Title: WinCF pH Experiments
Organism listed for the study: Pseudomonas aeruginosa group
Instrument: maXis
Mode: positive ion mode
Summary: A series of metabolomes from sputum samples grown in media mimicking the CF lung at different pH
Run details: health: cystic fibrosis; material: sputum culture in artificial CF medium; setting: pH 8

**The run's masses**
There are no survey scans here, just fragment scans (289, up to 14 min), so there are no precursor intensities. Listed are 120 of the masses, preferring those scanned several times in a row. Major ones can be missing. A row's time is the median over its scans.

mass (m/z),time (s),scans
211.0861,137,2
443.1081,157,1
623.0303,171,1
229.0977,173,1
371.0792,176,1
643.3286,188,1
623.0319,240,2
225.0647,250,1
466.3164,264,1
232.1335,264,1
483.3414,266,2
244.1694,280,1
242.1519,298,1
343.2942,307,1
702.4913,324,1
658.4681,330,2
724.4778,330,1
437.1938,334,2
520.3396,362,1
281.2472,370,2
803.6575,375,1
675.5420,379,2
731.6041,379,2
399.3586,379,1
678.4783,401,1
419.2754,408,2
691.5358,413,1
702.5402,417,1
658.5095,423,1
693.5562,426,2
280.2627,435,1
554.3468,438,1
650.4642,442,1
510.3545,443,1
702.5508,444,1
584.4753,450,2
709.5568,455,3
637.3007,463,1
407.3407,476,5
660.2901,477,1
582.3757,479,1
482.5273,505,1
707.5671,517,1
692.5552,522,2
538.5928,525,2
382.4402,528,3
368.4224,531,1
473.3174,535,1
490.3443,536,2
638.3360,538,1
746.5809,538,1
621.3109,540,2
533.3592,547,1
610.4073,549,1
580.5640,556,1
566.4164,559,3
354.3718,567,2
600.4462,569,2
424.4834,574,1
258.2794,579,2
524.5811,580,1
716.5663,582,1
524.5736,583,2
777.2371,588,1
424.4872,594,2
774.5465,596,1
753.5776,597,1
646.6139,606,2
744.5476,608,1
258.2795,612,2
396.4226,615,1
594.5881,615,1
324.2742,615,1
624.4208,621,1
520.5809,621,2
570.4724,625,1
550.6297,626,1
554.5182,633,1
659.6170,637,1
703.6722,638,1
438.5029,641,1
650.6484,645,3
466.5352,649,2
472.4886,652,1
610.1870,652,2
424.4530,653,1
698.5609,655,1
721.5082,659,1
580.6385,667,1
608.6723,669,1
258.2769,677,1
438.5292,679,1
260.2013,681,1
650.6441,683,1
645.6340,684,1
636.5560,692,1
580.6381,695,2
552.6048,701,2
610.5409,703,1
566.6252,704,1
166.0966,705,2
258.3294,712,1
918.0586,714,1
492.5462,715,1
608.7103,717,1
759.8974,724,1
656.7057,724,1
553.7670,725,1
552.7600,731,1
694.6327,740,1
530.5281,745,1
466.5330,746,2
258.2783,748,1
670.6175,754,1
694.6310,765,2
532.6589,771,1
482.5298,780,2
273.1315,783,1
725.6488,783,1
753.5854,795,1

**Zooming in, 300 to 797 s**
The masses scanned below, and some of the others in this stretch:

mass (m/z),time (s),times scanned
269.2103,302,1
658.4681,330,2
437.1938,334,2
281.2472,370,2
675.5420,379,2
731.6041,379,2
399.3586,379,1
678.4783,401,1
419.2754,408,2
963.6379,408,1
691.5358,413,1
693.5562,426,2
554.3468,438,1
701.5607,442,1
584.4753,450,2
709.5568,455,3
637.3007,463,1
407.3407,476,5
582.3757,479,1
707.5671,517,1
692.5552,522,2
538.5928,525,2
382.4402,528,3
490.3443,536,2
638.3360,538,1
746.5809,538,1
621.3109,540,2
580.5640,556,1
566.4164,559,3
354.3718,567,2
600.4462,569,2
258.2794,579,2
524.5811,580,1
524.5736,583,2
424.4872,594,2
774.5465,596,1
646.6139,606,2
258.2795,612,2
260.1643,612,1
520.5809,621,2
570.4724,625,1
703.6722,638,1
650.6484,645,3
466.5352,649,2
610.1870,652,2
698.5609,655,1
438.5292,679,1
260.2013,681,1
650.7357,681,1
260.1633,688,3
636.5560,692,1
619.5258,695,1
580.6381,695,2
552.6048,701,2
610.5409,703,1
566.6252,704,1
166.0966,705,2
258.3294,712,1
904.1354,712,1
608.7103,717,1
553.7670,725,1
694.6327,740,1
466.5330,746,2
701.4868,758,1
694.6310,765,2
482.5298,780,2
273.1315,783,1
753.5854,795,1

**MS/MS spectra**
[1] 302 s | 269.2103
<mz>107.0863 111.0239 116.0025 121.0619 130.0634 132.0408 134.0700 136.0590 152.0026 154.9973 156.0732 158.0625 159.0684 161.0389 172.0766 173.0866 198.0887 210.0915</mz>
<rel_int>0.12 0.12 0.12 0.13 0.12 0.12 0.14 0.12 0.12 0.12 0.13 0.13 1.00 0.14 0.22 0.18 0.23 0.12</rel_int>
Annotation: Fragments with one fitting formula: 107.0863 C8H11+. No formula scored well. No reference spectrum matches.

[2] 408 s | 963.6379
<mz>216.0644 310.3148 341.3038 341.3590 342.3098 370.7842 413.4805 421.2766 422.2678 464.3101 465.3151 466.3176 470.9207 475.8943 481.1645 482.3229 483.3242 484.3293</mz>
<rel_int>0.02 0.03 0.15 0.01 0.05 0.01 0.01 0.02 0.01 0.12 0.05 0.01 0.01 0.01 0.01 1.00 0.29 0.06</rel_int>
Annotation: Composition C46H97N2O14P2+; not identified further. Confidence 0.95. Likely class: Glycerophospholipids.

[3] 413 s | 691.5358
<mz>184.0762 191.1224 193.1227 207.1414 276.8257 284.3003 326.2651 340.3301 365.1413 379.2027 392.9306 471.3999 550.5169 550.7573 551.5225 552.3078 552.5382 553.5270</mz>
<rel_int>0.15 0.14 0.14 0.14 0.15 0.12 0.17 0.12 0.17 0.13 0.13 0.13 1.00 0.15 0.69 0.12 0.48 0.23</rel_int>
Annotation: Mass differences fit C2H8NO4P to 550.5169. No formula scored well. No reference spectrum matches.

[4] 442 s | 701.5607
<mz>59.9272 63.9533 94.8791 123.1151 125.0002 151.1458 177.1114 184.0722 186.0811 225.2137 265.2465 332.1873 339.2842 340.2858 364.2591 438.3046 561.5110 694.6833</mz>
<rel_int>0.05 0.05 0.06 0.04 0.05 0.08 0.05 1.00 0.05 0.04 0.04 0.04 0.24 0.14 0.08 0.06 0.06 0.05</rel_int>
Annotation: sphingomyelin; SM 34:2;O2; C39H77N2O6P; [M+H]+.

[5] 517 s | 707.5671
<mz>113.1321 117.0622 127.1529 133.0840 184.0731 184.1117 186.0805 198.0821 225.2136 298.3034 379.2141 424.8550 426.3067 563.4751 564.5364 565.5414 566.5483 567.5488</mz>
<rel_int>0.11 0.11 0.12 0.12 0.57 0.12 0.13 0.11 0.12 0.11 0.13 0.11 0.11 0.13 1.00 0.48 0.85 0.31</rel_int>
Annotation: Mass differences fit C2H8NO4P to 566.5483. Fragments with one fitting formula: 113.1321 C8H17+. No formula scored well. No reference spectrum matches.

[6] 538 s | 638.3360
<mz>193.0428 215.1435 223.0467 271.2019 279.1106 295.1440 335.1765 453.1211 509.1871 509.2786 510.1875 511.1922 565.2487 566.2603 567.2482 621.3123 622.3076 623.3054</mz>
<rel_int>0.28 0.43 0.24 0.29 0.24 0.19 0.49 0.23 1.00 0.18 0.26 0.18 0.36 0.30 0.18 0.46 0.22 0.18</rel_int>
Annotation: Composition C33H54NO7P2+; not identified further. This ion alone may not settle the call. Confidence 0.90.

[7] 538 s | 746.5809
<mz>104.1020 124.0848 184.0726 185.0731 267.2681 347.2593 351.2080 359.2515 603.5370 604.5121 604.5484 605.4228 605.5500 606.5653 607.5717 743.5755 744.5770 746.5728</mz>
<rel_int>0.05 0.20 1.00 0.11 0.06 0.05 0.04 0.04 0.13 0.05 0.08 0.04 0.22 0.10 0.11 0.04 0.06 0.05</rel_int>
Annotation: Tentatively the lipid SM 35:3;O3 (C40H77N2O7P, [M+NH4]+). Confidence 0.57.

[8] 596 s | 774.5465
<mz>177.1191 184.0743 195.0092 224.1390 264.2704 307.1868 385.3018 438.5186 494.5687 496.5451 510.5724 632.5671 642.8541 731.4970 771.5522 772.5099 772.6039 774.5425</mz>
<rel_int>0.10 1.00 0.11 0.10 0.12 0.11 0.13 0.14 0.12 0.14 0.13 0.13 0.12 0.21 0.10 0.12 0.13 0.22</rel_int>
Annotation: Precursor ion composition C45H77NO7P+; no structure assigned.

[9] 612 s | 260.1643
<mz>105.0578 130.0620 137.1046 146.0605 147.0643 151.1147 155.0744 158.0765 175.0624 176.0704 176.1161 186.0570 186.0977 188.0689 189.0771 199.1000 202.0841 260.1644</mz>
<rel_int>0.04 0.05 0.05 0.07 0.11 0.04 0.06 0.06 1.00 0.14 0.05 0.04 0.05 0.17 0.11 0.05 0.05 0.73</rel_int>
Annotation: Ion C16H22NO2+, likely [M+H]+ of C16H21NO2; structure open. Confidence 0.93. Likely class: Quinolines and derivatives.
Ranked candidates for C16H21NO2 [M+H]+: 2-heptyl-3-hydroxy-4(1H)-Quinolone, CCCCCCCc1nc2ccccc2c(O)c1O 0.22 | something else 0.78

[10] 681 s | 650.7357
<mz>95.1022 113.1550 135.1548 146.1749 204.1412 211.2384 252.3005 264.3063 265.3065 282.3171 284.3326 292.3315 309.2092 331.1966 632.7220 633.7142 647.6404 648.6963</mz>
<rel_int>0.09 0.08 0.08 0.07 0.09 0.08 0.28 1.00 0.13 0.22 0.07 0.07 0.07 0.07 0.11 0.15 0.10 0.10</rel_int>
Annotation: Mass differences fit H2O to 632.7220. No formula scored well. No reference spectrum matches.

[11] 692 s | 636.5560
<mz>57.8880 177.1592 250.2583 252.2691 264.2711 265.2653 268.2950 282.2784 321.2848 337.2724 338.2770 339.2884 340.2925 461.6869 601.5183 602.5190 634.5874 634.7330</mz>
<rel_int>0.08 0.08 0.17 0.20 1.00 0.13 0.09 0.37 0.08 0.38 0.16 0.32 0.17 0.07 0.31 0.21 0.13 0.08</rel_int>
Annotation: Mass differences fit H2O + NH3 to 601.5183. Best ion formula, uncertain: C39H74NO5+.

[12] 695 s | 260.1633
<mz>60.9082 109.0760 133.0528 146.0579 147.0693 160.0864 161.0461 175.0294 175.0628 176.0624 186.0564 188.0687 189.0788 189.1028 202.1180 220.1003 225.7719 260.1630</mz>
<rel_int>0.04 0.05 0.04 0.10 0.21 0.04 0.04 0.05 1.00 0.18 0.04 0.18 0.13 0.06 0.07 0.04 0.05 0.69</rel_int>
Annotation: Ion C16H22NO2+, likely [M+H]+ of C16H21NO2; structure open. Confidence 0.81. Likely class: Quinolines and derivatives.
Ranked candidates for C16H21NO2 [M+H]+: 2-heptyl-3-hydroxy-4(1H)-Quinolone, CCCCCCCc1nc2ccccc2c(O)c1O 0.21 | something else 0.79

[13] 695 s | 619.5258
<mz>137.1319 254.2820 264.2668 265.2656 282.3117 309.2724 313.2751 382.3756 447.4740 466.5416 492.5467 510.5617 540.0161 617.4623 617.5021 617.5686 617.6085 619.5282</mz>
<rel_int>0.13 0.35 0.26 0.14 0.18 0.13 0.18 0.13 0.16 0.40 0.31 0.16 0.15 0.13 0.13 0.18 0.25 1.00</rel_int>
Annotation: Fragments with one fitting formula: 137.1319 C10H17+. No formula scored well. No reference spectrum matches.

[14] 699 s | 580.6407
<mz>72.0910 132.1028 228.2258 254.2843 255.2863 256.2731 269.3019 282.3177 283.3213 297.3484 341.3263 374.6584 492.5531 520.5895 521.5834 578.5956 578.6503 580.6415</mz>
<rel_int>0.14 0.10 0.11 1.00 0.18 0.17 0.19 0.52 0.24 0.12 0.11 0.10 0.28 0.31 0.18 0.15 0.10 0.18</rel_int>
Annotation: Best ion formula, uncertain: C39H82NO+. A better scan would help confirm this.

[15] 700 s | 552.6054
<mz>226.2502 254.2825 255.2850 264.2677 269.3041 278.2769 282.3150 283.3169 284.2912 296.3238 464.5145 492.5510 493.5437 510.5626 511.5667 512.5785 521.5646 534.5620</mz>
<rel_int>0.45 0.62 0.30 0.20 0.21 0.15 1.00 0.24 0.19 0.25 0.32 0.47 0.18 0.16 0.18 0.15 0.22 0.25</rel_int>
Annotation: Mass differences fit CH5N to 521.5646. Tentative formulas, best first: C37H78NO+, score 0.30. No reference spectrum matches.

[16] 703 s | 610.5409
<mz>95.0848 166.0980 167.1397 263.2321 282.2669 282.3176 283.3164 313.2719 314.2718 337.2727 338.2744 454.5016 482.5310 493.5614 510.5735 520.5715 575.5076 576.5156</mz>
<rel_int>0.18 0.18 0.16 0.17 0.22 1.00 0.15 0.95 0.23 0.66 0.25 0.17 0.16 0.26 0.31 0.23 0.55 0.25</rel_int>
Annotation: diacylglycerol; DG 16:0_18:2; C37H68O5; [M+NH4]+.

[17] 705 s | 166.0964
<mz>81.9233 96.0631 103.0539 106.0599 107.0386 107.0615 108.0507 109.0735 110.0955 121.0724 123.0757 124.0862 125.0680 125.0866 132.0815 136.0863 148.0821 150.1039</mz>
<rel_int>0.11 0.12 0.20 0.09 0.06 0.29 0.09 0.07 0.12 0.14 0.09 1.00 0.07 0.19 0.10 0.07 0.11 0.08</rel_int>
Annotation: Mass differences fit C2H2O to 124.0862. Composition C8H12N3O+; not identified further. A better scan would help confirm this.

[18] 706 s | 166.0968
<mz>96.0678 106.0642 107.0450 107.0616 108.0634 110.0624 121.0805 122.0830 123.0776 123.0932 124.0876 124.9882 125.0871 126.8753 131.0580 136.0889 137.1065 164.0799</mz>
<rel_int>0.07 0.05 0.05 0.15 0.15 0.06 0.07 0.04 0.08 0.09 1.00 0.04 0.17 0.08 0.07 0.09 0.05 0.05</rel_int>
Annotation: Ion C8H12N3O+, likely [M+H]+ of C8H11N3O; structure open. A better scan would help confirm this. Confidence 0.85.
Ranked candidates for C8H11N3O [M+H]+: CC(=O)Nc1nc(N)ccc1C (in silico) 0.06 | CC(=O)Nc1cc(C)cc(N)n1 (in silico) 0.05 | CC(=O)Nc1ccc(C)c(N)n1 (in silico) 0.05 | something else 0.84

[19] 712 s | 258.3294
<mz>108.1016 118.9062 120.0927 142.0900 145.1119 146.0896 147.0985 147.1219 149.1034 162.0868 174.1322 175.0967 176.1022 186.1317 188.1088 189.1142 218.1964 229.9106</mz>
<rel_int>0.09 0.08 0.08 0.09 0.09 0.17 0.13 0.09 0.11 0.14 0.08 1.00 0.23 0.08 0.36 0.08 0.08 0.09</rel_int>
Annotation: No formula scored well. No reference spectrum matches.

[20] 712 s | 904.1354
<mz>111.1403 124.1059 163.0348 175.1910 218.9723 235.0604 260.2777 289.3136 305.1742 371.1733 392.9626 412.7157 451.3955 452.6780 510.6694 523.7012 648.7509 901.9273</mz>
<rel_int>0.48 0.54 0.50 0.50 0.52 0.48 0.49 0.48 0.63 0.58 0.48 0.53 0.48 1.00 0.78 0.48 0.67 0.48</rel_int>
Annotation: Best ion formula, uncertain: C26H42N7NaO19P3S+. Much of the strong signal is not assigned to this ion.

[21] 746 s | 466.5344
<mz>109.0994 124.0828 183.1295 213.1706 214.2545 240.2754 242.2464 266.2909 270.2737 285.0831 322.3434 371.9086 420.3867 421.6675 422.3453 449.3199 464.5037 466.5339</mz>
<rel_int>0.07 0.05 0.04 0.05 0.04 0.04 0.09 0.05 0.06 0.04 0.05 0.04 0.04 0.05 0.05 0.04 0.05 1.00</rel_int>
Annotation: Best ion formula, uncertain: C32H68N+.

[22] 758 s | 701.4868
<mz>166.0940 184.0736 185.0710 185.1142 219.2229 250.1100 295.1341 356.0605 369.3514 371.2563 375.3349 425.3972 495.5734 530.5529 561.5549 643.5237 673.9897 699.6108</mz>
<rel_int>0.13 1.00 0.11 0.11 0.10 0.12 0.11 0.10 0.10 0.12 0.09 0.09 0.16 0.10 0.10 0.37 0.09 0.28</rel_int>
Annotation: Best ion formula, uncertain: C37H70N2O8P+.

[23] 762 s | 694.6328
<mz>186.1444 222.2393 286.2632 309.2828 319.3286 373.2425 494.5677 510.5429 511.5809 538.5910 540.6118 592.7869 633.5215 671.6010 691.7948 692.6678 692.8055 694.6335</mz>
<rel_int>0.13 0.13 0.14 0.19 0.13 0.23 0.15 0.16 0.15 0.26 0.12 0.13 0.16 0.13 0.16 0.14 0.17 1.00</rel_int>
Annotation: Best ion formula, uncertain: C43H84NO5+.

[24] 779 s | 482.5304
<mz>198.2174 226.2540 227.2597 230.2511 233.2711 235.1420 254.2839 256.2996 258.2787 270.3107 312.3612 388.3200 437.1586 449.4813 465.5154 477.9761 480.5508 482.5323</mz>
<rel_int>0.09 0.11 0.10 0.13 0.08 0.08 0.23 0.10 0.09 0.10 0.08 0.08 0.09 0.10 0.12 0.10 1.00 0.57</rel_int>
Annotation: Composition C32H68NO+; not identified further. A better scan would help confirm this. Much of the strong signal is not assigned to this ion.

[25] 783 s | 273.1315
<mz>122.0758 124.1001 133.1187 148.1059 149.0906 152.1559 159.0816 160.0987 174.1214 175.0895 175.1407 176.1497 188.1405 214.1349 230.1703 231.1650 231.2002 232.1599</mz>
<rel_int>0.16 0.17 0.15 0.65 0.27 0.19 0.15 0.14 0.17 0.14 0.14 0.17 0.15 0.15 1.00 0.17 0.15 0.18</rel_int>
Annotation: No formula scored well. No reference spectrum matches.

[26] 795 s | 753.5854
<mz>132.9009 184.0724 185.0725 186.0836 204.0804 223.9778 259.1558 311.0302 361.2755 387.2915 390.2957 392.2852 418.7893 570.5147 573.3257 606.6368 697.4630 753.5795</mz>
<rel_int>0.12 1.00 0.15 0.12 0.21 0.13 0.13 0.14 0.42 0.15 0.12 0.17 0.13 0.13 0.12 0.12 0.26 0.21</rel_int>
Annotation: No formula scored well. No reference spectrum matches.

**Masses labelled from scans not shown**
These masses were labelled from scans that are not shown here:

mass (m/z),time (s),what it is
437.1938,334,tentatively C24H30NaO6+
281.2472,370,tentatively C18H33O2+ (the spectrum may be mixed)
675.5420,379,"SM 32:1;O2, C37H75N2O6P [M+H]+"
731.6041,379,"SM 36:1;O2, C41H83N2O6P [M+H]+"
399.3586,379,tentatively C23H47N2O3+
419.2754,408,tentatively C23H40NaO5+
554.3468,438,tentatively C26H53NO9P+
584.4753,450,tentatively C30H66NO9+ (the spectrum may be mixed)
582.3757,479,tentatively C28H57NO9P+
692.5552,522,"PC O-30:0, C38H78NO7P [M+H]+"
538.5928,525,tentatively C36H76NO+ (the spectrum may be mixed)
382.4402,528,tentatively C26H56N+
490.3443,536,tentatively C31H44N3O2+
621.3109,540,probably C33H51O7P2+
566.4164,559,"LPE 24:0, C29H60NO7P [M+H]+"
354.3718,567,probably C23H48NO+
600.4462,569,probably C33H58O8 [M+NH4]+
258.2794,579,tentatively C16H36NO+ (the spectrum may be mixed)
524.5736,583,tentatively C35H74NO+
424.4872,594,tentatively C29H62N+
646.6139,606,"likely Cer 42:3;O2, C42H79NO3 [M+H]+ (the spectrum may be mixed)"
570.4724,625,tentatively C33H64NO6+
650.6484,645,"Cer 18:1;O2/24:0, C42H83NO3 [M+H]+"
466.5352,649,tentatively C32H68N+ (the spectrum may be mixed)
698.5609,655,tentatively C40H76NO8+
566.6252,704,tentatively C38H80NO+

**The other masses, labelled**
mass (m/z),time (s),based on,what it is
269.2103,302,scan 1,not assigned
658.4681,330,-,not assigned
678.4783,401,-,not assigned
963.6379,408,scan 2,C46H97N2O14P2+
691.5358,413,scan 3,not assigned
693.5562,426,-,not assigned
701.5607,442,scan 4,"SM 34:2;O2, C39H77N2O6P [M+H]+"
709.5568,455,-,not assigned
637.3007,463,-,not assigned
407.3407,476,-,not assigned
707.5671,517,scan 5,not assigned
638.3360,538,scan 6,probably C33H54NO7P2+
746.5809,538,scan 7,"tentatively SM 35:3;O3, C40H77N2O7P [M+NH4]+"
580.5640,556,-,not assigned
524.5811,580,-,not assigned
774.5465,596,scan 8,C45H77NO7P+
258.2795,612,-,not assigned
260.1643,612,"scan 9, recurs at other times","probably C16H21NO2 [M+H]+ (perhaps background, or a peak's tail)"
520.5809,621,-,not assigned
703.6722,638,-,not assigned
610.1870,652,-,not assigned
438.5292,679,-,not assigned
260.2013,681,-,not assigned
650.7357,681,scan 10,not assigned
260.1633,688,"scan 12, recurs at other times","probably C16H21NO2 [M+H]+ (perhaps background, or a peak's tail)"
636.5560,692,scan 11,tentatively C39H74NO5+
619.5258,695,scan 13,not assigned
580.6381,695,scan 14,tentatively C39H82NO+
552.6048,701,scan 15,not assigned
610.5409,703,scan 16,"DG 16:0_18:2, C37H68O5 [M+NH4]+"
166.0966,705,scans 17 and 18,probably C8H11N3O [M+H]+
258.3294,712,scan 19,not assigned
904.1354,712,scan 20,tentatively C26H42N7NaO19P3S+ (the spectrum may be mixed)
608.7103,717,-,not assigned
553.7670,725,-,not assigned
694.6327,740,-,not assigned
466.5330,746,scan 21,tentatively C32H68N+
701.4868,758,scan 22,tentatively C37H70N2O8P+
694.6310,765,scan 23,tentatively C43H84NO5+
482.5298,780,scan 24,probably C32H68NO+ (the spectrum may be mixed)
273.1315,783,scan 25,not assigned
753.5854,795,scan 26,not assigned